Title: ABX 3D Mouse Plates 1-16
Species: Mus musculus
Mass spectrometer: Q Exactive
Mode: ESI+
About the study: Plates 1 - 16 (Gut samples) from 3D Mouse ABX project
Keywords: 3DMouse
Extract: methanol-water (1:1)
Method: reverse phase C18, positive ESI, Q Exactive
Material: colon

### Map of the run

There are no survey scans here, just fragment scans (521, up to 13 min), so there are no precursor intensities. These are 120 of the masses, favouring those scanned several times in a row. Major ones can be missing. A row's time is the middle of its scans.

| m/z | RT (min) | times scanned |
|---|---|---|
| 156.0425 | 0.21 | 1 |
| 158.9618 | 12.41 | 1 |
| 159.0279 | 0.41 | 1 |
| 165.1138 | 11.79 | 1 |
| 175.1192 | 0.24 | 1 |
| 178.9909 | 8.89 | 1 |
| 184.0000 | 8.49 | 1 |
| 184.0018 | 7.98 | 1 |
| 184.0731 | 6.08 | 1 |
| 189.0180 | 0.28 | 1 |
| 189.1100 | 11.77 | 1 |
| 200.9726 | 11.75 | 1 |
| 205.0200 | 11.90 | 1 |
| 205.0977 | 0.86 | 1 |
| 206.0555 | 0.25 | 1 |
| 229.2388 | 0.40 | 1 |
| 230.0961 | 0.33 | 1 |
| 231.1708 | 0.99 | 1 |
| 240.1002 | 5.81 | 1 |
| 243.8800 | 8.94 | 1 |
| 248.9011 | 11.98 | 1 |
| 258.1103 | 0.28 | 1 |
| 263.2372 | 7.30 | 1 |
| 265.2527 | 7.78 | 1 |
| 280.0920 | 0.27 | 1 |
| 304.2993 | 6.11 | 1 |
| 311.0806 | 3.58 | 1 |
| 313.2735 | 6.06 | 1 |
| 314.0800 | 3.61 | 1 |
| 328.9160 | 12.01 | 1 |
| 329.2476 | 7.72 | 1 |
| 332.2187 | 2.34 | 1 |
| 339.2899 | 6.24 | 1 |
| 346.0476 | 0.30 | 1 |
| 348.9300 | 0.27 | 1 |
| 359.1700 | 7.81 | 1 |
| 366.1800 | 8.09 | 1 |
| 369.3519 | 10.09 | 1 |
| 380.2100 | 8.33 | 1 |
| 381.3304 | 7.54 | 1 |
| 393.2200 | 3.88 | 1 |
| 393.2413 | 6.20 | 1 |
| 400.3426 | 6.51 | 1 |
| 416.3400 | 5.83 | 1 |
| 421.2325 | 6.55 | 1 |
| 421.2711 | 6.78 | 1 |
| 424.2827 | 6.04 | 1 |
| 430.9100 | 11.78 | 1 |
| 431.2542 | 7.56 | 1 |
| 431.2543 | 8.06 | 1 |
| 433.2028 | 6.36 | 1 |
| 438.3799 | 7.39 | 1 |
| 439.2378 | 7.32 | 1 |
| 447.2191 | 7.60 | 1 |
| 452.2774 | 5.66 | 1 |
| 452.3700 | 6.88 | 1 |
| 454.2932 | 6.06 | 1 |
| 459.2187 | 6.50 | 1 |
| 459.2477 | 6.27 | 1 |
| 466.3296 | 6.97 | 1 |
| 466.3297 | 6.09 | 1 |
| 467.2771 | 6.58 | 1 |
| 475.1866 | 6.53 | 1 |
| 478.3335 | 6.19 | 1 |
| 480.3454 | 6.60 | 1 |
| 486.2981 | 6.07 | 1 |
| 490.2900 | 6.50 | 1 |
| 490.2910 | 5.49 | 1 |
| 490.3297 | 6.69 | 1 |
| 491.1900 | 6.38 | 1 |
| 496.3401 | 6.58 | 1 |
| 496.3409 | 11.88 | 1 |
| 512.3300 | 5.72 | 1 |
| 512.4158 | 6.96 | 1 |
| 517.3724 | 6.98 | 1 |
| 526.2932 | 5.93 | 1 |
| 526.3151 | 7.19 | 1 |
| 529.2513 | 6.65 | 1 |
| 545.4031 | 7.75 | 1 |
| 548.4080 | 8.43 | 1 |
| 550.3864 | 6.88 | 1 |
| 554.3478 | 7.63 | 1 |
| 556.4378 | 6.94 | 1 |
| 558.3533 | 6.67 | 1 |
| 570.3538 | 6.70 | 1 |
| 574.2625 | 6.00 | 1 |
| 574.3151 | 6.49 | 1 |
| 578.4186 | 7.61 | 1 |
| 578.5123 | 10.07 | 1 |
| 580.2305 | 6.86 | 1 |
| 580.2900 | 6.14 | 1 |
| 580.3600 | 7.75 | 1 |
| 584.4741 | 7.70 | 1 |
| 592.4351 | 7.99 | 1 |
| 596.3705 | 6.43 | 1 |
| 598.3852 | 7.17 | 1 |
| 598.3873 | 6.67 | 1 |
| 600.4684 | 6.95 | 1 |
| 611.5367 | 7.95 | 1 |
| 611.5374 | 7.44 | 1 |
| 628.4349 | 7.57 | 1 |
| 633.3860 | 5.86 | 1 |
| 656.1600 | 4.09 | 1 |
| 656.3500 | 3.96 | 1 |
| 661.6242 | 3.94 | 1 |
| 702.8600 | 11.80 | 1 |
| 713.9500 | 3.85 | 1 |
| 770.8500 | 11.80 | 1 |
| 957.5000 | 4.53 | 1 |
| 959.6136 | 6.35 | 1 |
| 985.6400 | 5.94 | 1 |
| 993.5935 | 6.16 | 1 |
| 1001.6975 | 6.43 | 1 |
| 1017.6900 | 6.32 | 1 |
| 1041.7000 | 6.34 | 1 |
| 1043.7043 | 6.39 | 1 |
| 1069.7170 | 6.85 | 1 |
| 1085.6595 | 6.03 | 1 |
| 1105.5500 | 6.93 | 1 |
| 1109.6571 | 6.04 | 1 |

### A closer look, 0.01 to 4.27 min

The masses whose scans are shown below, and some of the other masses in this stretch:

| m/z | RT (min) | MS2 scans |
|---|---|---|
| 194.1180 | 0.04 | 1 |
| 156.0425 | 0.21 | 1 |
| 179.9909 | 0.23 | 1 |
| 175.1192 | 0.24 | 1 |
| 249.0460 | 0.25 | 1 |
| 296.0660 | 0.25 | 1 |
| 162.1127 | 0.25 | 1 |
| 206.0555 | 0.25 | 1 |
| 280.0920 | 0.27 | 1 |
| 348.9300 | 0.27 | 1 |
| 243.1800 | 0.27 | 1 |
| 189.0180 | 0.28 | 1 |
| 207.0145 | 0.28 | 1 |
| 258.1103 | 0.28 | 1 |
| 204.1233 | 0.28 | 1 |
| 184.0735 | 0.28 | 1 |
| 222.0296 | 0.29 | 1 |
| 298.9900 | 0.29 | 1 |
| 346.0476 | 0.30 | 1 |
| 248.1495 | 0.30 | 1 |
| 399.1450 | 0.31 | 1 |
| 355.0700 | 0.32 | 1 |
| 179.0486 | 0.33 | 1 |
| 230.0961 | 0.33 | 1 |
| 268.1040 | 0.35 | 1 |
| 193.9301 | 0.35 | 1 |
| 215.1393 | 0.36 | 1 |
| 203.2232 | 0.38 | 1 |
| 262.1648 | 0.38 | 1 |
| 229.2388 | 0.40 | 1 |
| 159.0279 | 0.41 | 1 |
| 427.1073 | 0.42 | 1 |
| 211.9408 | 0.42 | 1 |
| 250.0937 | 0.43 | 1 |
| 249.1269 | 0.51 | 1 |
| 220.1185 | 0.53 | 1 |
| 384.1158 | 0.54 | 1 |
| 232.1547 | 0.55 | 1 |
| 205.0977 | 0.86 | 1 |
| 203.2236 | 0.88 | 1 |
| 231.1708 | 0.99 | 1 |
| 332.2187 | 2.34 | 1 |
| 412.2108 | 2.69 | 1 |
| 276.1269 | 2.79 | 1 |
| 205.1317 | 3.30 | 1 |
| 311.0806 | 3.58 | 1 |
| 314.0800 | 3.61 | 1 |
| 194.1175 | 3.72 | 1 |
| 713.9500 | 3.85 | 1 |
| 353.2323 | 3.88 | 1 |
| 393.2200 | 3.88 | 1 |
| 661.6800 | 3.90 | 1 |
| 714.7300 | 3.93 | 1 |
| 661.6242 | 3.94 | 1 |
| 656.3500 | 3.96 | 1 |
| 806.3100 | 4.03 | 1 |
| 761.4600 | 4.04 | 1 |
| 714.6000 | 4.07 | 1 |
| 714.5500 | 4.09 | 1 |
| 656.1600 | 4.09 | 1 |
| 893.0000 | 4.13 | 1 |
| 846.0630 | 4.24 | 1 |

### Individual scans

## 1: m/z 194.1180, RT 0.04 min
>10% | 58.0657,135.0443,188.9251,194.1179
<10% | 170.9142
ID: Tentatively (4-carboxyphenyl)methyl-trimethylazanium, C[N+](C)(C)Cc1ccc(C(=O)O)cc1 or a related isomer (C11H16NO2, [M]+). Confidence 0.52. Class: Benzene and substituted derivatives.
Possible structures for C11H16NO2 [M]+ (probability): (4-carboxyphenyl)methyl-trimethylazanium, C[N+](C)(C)Cc1ccc(C(=O)O)cc1 39%; (3-carboxyphenyl)methyl-trimethylazanium, C[N+](C)(C)Cc1cccc(C(=O)O)c1 3%; something else 58%
Peaks: 194.1179 precursor; 135.0443 C8H7O2+ (loss of C3H9N); 58.0657 C3H8N+

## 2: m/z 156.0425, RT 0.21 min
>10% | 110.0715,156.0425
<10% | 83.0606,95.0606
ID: Not annotated.

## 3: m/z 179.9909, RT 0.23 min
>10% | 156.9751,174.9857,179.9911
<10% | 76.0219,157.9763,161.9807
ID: Likely inorganic or metal-containing ion. Confidence 0.80.

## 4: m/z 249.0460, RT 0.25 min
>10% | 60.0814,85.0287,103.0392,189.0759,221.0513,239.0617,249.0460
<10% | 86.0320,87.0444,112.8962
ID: Precursor loses CO to 221.0513. Tentative formulas, best first: C9H14ClN2O2S+, score 0.23; C8H14N2O3PS+, score 0.17.

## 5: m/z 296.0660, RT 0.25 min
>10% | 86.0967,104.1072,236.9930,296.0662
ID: [M+K]+ of C8H20NO6P, probably Glycero-3-phosphocholine, C[N+](C)(C)CCOP(=O)([O-])OCC(O)CO. Confidence 0.87. Class: Glycerophospholipids.
Possible structures for C8H20NO6P [M+K]+ (probability): Glycero-3-phosphocholine, C[N+](C)(C)CCOP(=O)([O-])OCC(O)CO 87%; something else 13%
Peaks: 296.0662 precursor; 236.9930 C5H11KO6P+ from *CCOP(=O)([O-])OCC(O)CO; 104.1072 C5H14NO+ choline; 86.0967 C5H12N+

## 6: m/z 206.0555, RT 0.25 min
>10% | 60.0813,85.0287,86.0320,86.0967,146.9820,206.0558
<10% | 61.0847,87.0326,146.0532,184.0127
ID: [M+Na]+ of C5H14NO4P; best candidate, uncertain: Phosphocholine, C[N+](C)(C)CCOP(=O)([O-])O. Confidence 0.67.
Possible structures for C5H14NO4P [M+Na]+ (probability): Phosphocholine, C[N+](C)(C)CCOP(=O)([O-])O 67%; something else 33%
Peaks: 206.0558 precursor; 146.9820 C2H5NaO4P+ (loss of C3H9N); 86.0967 C5H12N+; 60.0813 C3H10N+

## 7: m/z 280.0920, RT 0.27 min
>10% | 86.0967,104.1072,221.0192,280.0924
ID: Appears at about the same time as scan 5, and together they fit one molecule, C8H20NO6P, as [M+K]+ there and [M+Na]+ here. Best structure, with high confidence: Glycero-3-phosphocholine, C[N+](C)(C)CCOP(=O)([O-])OCC(O)CO (C8H20NO6P, [M+Na]+). Confidence 0.98. Class: Glycerophospholipids.
Possible structures for C8H20NO6P [M+Na]+ (probability): Glycero-3-phosphocholine, C[N+](C)(C)CCOP(=O)([O-])OCC(O)CO 98%; something else 2%
Peaks: 280.0924 precursor; 221.0192 C5H11NaO6P+ from *CCOP(=O)([O-])OCC(O)CO; 104.1072 C5H14NO+ choline; 86.0967 C5H12N+

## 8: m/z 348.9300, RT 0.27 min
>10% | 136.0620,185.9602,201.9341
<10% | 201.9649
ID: Likely inorganic or metal-containing ion. Confidence 0.80.

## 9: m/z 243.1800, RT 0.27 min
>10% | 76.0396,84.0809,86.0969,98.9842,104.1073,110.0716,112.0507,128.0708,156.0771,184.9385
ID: Small ions: 156.0771 C6H10N3O2+, 128.0708 C6H10NO2+, 112.0507 C4H6N3O+, 110.0716 C5H8N3+, 104.1073 C5H14NO+, 86.0969 C5H12N+, 84.0809 C5H10N+, 76.0396 C2H6NO2+. Possible markers: 110.0716 (histidine immonium), 104.1073 (choline), 86.0969 (leucine or isoleucine immonium).

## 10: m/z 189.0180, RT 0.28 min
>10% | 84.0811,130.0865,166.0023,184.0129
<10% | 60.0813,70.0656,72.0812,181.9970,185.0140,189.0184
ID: No annotation.

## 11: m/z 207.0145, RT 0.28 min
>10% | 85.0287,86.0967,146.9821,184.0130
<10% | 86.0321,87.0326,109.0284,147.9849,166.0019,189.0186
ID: Tentative composition C5H9KN2NaO3+. This ion alone may not settle the call. Confidence 0.72.
Peaks: 146.9821 C4H5KNaO2+ (loss of CH4N2O); 85.0287 C4H5O2+

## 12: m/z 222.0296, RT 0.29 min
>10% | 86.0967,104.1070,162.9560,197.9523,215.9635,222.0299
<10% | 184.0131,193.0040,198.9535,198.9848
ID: Appears at about the same time as scan 6, and the two masses fit one molecule, C5H14NO4P, as [M+Na]+ there and [M+K]+ here. [M+K]+ of C5H14NO4P; best candidate, uncertain: Phosphocholine, C[N+](C)(C)CCOP(=O)([O-])O. Confidence 0.63. Class: Organic phosphoric acids and derivatives.
Possible structures for C5H14NO4P [M+K]+ (probability): Phosphocholine, C[N+](C)(C)CCOP(=O)([O-])O 63%; something else 37%
Peaks: 222.0299 precursor; 162.9560 C2H5KO4P+ (loss of C3H9N); 104.1070 C5H14NO+; 86.0967 C5H12N+

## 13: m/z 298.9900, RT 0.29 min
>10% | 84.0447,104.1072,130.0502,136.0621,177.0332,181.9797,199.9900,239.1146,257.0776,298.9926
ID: Small ions: 84.0447 C4H6NO+. Possible markers: 84.0447 (glutamate or glutamine fragment).

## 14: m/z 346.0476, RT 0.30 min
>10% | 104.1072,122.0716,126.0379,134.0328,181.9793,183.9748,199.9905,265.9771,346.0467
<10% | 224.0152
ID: Precursor loses C6H10O4 to 199.9905. Small ions: 122.0716 C6H8N3+, 104.1072 C5H14NO+.

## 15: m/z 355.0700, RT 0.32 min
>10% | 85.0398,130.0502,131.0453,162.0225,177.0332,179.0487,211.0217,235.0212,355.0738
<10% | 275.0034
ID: Small ions: 130.0502 C5H8NO3+, 85.0398 C3H5N2O+.

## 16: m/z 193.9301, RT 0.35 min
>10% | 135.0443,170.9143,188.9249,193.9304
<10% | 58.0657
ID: Likely inorganic or metal-containing ion. Confidence 0.80.

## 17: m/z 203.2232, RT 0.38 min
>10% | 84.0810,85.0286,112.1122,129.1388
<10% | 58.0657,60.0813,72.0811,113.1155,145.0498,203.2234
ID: Best structure, with high confidence: Spermine, NCCCNCCCCNCCCN (C10H26N4, [M+H]+). Much of the strong signal is not assigned to this ion.

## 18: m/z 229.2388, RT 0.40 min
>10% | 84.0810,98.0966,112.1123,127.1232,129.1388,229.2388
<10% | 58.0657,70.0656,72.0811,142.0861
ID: Likely formula C12H28N4 ([M+H]+, ion C12H29N4+). Confidence 0.75. Class: Organonitrogen compounds.
Possible structures for C12H28N4 [M+H]+ (probability): CC=NCCCNCCCCNCCCN 10%; 1,4,8,13-tetrazacyclohexadecane, C1CCNCCCNCCNCCCNC1 7%; something else 83%
Peaks: 229.2388 precursor; 129.1388 C7H17N2+; 127.1232 C7H15N2+; 112.1123 C7H14N+; 98.0966 C6H12N+; 84.0810 C5H10N+; 72.0811 C4H10N+; 70.0656 C4H8N+; 58.0657 C3H8N+

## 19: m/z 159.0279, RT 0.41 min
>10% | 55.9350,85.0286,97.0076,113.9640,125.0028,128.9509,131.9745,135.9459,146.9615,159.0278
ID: Likely inorganic or metal-containing ion. This scan alone may not settle the call. Confidence 0.78.

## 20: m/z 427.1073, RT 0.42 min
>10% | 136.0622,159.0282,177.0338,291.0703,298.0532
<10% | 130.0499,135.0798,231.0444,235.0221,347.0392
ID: Small ions: 136.0622 C5H6N5+, 130.0499 C5H8NO3+. Possible markers: 136.0622 (protonated adenine).

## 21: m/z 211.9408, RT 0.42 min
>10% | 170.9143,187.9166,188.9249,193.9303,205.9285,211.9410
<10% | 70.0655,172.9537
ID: Likely inorganic or metal-containing ion. Confidence 0.80.

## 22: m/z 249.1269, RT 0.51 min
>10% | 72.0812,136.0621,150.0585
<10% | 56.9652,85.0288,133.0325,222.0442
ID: Tentatively CSCCC(NC(=O)C(N)C(C)C)C(=O)O or a related isomer (C10H20N2O3S, [M+H]+). Confidence 0.53. Class: Carboxylic acids and derivatives.
Peaks: 150.0585 C5H12NO2S+ (loss of C5H9NO); 133.0325 C5H9O2S+; 85.0288 C4H5O2+; 72.0812 C4H10N+

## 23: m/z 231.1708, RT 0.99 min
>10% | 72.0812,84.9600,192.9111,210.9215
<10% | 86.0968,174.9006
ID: Likely formula C11H22N2O3 ([M+H]+, ion C11H23N2O3+). Confidence 0.95. Class: Carboxylic acids and derivatives.
Possible structures for C11H22N2O3 [M+H]+ (probability): Valylleucine, CC(C)CC(NC(=O)C(N)C(C)C)C(=O)O 18%; ValylIsoleucine, CCC(C)C(NC(=O)C(N)C(C)C)C(=O)O 8%; something else 74%
Peaks: 86.0968 C5H12N+; 72.0812 C4H10N+

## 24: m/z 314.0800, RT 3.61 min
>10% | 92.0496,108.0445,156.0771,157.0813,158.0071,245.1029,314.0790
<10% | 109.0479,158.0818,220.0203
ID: Small ions: 156.0771 C6H10N3O2+, 108.0445 C6H6NO+, 92.0496 C6H6N+.

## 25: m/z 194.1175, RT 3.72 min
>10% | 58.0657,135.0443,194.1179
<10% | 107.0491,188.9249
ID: [M]+ of C11H16NO2; best candidate, uncertain: (4-carboxyphenyl)methyl-trimethylazanium, C[N+](C)(C)Cc1ccc(C(=O)O)cc1. Confidence 0.57.
Possible structures for C11H16NO2 [M]+ (probability): (4-carboxyphenyl)methyl-trimethylazanium, C[N+](C)(C)Cc1ccc(C(=O)O)cc1 57%; (3-carboxyphenyl)methyl-trimethylazanium, C[N+](C)(C)Cc1cccc(C(=O)O)c1 6%; something else 37%
Peaks: 194.1179 precursor; 135.0443 C8H7O2+ (loss of C3H9N); 107.0491 C7H7O+ (loss of C4H9NO); 58.0657 C3H8N+

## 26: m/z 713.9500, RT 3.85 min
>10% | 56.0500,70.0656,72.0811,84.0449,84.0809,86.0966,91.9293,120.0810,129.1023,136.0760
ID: Small ions: 136.0760 C8H10NO+, 129.1023 C6H13N2O+, 120.0810 C8H10N+, 86.0966 C5H12N+, 84.0809 C5H10N+, 84.0449 C4H6NO+, 72.0811 C4H10N+, 70.0656 C4H8N+, 56.0500 C3H6N+. Possible markers: 136.0760 (tyrosine immonium), 120.0810 (phenylalanine immonium), 86.0966 (leucine or isoleucine immonium).

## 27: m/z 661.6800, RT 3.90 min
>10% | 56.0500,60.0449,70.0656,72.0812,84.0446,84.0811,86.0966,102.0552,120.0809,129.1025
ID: Small ions: 129.1025 C6H13N2O+, 120.0809 C8H10N+, 102.0552 C4H8NO2+, 86.0966 C5H12N+, 84.0811 C5H10N+, 84.0446 C4H6NO+, 72.0812 C4H10N+, 70.0656 C4H8N+, 60.0449 C2H6NO+, 56.0500 C3H6N+. Possible markers: 120.0809 (phenylalanine immonium), 86.0966 (leucine or isoleucine immonium), 84.0811 (lysine or pipecolate immonium).

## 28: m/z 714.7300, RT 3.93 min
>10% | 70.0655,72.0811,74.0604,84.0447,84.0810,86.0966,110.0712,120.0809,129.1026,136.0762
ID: Small ions: 136.0762 C8H10NO+, 129.1026 C6H13N2O+, 120.0809 C8H10N+, 110.0712 C5H8N3+, 86.0966 C5H12N+, 84.0810 C5H10N+, 84.0447 C4H6NO+, 74.0604 C3H8NO+, 72.0811 C4H10N+, 70.0655 C4H8N+. Possible markers: 136.0762 (tyrosine immonium), 120.0809 (phenylalanine immonium), 110.0712 (histidine immonium).

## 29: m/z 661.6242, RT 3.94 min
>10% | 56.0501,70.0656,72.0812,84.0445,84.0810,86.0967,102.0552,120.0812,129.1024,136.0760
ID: Tentative formulas, best first: C42H81N2O3+, score 0.74. The first would be C42H80N2O3 as [M+H]+. Assuming C42H81N2O3+: peaks explained: 136.0760 C8H10NO+, 129.1024 C6H13N2O+, 120.0812 C8H10N+, 102.0552 C4H8NO2+, 86.0967 C5H12N+, 84.0810 C5H10N+, 84.0445 C4H6NO+, 72.0812 C4H10N+, 70.0656 C4H8N+, 56.0501 C3H6N+.

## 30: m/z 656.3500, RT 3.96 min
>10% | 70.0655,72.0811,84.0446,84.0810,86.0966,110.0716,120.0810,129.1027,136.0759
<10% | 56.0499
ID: Tentative composition C30H50N5O11+. This ion alone may not settle the call. Confidence 0.73.
Peaks: 136.0759 C8H10NO+; 129.1027 C6H13N2O+; 120.0810 C8H10N+; 110.0716 C5H8N3+; 86.0966 C5H12N+; 84.0810 C5H10N+; 84.0446 C4H6NO+; 72.0811 C4H10N+; 70.0655 C4H8N+; 56.0499 C3H6N+

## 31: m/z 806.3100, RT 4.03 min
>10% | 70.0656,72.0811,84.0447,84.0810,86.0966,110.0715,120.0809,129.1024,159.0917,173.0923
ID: Small ions: 173.0923 C7H13N2O3+, 159.0917 C10H11N2+, 129.1024 C6H13N2O+, 120.0809 C8H10N+, 110.0715 C5H8N3+, 86.0966 C5H12N+, 84.0810 C5H10N+, 84.0447 C4H6NO+, 72.0811 C4H10N+, 70.0656 C4H8N+. Possible markers: 159.0917 (tryptophan immonium), 120.0809 (phenylalanine immonium), 110.0715 (histidine immonium).

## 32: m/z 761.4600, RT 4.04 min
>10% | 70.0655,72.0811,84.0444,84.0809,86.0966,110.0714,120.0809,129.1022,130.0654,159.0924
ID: Small ions: 159.0924 C10H11N2+, 130.0654 C9H8N+, 129.1022 C6H13N2O+, 120.0809 C8H10N+, 110.0714 C5H8N3+, 86.0966 C5H12N+, 84.0809 C5H10N+, 84.0444 C4H6NO+, 72.0811 C4H10N+, 70.0655 C4H8N+. Possible markers: 159.0924 (tryptophan immonium), 130.0654 (indole methylene), 120.0809 (phenylalanine immonium).

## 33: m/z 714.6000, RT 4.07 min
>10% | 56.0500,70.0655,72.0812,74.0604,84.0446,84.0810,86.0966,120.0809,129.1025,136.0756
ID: Tentative formulas, best first: C40H80N3O7+, score 0.62. Assuming C40H80N3O7+: assigned ions: 136.0756 C8H10NO+, 129.1025 C6H13N2O+, 120.0809 C8H10N+, 86.0966 C5H12N+, 84.0810 C5H10N+, 84.0446 C4H6NO+, 74.0604 C3H8NO+, 72.0812 C4H10N+, 70.0655 C4H8N+, 56.0500 C3H6N+.

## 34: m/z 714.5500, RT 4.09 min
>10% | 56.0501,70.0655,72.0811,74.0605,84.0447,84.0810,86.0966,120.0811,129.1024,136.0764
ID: Small ions: 136.0764 C8H10NO+, 129.1024 C6H13N2O+, 120.0811 C8H10N+, 86.0966 C5H12N+, 84.0810 C5H10N+, 84.0447 C4H6NO+, 74.0605 C3H8NO+, 72.0811 C4H10N+, 70.0655 C4H8N+, 56.0501 C3H6N+. Possible markers: 136.0764 (tyrosine immonium), 120.0811 (phenylalanine immonium), 86.0966 (leucine or isoleucine immonium).

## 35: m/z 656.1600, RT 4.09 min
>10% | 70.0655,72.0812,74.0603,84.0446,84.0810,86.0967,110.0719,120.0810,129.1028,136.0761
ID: Small ions: 136.0761 C8H10NO+, 129.1028 C6H13N2O+, 120.0810 C8H10N+, 86.0967 C5H12N+, 84.0810 C5H10N+, 84.0446 C4H6NO+, 74.0603 C3H8NO+, 72.0812 C4H10N+, 70.0655 C4H8N+. Possible markers: 120.0810 (phenylalanine immonium), 86.0967 (leucine or isoleucine immonium), 84.0810 (lysine or pipecolate immonium).

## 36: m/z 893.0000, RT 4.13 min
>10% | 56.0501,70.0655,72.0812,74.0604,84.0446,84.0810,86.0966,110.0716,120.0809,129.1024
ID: Small ions: 129.1024 C6H13N2O+, 120.0809 C8H10N+, 110.0716 C5H8N3+, 86.0966 C5H12N+, 84.0810 C5H10N+, 84.0446 C4H6NO+, 74.0604 C3H8NO+, 72.0812 C4H10N+, 70.0655 C4H8N+, 56.0501 C3H6N+. Possible markers: 120.0809 (phenylalanine immonium), 110.0716 (histidine immonium), 86.0966 (leucine or isoleucine immonium).

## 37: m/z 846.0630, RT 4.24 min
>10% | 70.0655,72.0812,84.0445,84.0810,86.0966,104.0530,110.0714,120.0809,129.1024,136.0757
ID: Small ions: 136.0757 C8H10NO+, 129.1024 C6H13N2O+, 120.0809 C8H10N+, 110.0714 C5H8N3+, 86.0966 C5H12N+, 84.0810 C5H10N+, 84.0445 C4H6NO+, 72.0812 C4H10N+, 70.0655 C4H8N+. Possible markers: 136.0757 (tyrosine immonium), 120.0809 (phenylalanine immonium), 110.0714 (histidine immonium).

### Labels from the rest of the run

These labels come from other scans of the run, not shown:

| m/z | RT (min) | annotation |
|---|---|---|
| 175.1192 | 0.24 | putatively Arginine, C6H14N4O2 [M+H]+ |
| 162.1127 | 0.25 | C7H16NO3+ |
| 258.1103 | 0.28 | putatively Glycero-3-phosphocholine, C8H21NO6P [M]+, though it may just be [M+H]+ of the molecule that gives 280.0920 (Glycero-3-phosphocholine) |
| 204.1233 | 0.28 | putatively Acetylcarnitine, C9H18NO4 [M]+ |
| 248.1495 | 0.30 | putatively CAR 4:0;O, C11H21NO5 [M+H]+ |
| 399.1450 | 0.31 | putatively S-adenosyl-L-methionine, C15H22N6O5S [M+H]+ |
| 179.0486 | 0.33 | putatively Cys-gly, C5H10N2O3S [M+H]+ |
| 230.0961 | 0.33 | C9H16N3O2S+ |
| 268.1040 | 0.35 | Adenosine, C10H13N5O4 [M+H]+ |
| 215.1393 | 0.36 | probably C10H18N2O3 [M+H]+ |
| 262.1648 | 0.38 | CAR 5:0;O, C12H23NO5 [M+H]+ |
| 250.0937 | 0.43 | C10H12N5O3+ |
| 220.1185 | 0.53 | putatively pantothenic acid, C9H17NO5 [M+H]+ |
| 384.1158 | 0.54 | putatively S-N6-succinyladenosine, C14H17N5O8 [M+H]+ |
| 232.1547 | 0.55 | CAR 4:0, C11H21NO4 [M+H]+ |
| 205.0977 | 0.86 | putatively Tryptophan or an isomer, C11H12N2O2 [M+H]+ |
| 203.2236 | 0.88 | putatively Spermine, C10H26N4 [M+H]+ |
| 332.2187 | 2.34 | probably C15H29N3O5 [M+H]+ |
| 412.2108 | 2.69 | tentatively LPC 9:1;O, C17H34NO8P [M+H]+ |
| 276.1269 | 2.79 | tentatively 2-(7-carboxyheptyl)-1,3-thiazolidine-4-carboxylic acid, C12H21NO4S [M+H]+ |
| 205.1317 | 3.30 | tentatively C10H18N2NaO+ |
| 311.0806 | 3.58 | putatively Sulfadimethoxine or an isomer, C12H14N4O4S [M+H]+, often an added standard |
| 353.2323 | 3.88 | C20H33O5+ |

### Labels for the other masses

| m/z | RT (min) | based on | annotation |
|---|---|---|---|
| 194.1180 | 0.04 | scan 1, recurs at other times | tentatively (4-carboxyphenyl)methyl-trimethylazanium or an isomer, C11H16NO2 [M]+, usually a lab contaminant (perhaps background, or a peak's tail) |
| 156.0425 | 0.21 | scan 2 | unassigned |
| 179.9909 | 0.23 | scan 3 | probably an inorganic or metal-containing ion |
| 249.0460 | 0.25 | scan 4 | unassigned |
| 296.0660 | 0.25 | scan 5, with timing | probably [M+K]+ of the molecule that gives 280.0920 (Glycero-3-phosphocholine) |
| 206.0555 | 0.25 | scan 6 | tentatively Phosphocholine, C5H14NO4P [M+Na]+ |
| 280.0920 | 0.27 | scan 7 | Glycero-3-phosphocholine, C8H20NO6P [M+Na]+ |
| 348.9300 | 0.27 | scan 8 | probably an inorganic or metal-containing ion |
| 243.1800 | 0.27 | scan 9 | unassigned |
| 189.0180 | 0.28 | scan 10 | unassigned |
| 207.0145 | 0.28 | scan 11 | tentatively C5H9KN2NaO3+ |
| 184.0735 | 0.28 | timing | probably [M+H]+ of the molecule that gives 206.0555 (tentatively Phosphocholine) |
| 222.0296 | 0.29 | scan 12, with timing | probably [M+K]+ of the molecule that gives 206.0555 (tentatively Phosphocholine) |
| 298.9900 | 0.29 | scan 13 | unassigned |
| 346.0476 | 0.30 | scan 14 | unassigned |
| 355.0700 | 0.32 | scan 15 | unassigned |
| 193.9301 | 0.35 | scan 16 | probably an inorganic or metal-containing ion |
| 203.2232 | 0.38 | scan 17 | likely Spermine, C10H26N4 [M+H]+ (the spectrum may be mixed) |
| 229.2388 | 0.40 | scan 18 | probably C12H28N4 [M+H]+ |
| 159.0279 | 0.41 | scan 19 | probably an inorganic or metal-containing ion |
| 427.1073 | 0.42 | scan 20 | unassigned |
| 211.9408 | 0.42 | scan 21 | probably an inorganic or metal-containing ion |
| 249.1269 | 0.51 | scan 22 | tentatively CSCCC(NC(=O)C(N)C(C)C)C(=O)O or an isomer, C10H20N2O3S [M+H]+ |
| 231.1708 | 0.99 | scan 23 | probably C11H22N2O3 [M+H]+ |
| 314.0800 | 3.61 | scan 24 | unassigned |
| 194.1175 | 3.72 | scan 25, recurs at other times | tentatively (4-carboxyphenyl)methyl-trimethylazanium, C11H16NO2 [M]+, usually a lab contaminant (perhaps background, or a peak's tail) |
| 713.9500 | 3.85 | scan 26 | unassigned |
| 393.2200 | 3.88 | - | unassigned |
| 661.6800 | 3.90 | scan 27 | unassigned |
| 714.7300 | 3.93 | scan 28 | unassigned |
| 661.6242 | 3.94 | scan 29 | unassigned |
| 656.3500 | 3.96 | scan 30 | tentatively C30H50N5O11+ |
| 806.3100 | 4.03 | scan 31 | unassigned |
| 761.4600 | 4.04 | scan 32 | unassigned |
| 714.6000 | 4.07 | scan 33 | unassigned |
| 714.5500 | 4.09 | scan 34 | unassigned |
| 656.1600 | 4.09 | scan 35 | unassigned |
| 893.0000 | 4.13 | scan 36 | unassigned |
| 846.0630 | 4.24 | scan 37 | unassigned |

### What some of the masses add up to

- At 0.25 min, 3 masses probably come from one molecule, tentatively Phosphocholine (C5H14NO4P): 206.0555 [M+Na]+, 184.0735 [M+H]+ and 222.0296 [M+K]+.
- At 0.27 min, 2 masses probably come from one molecule, Glycero-3-phosphocholine (C8H20NO6P): 280.0920 [M+Na]+ and 296.0660 [M+K]+.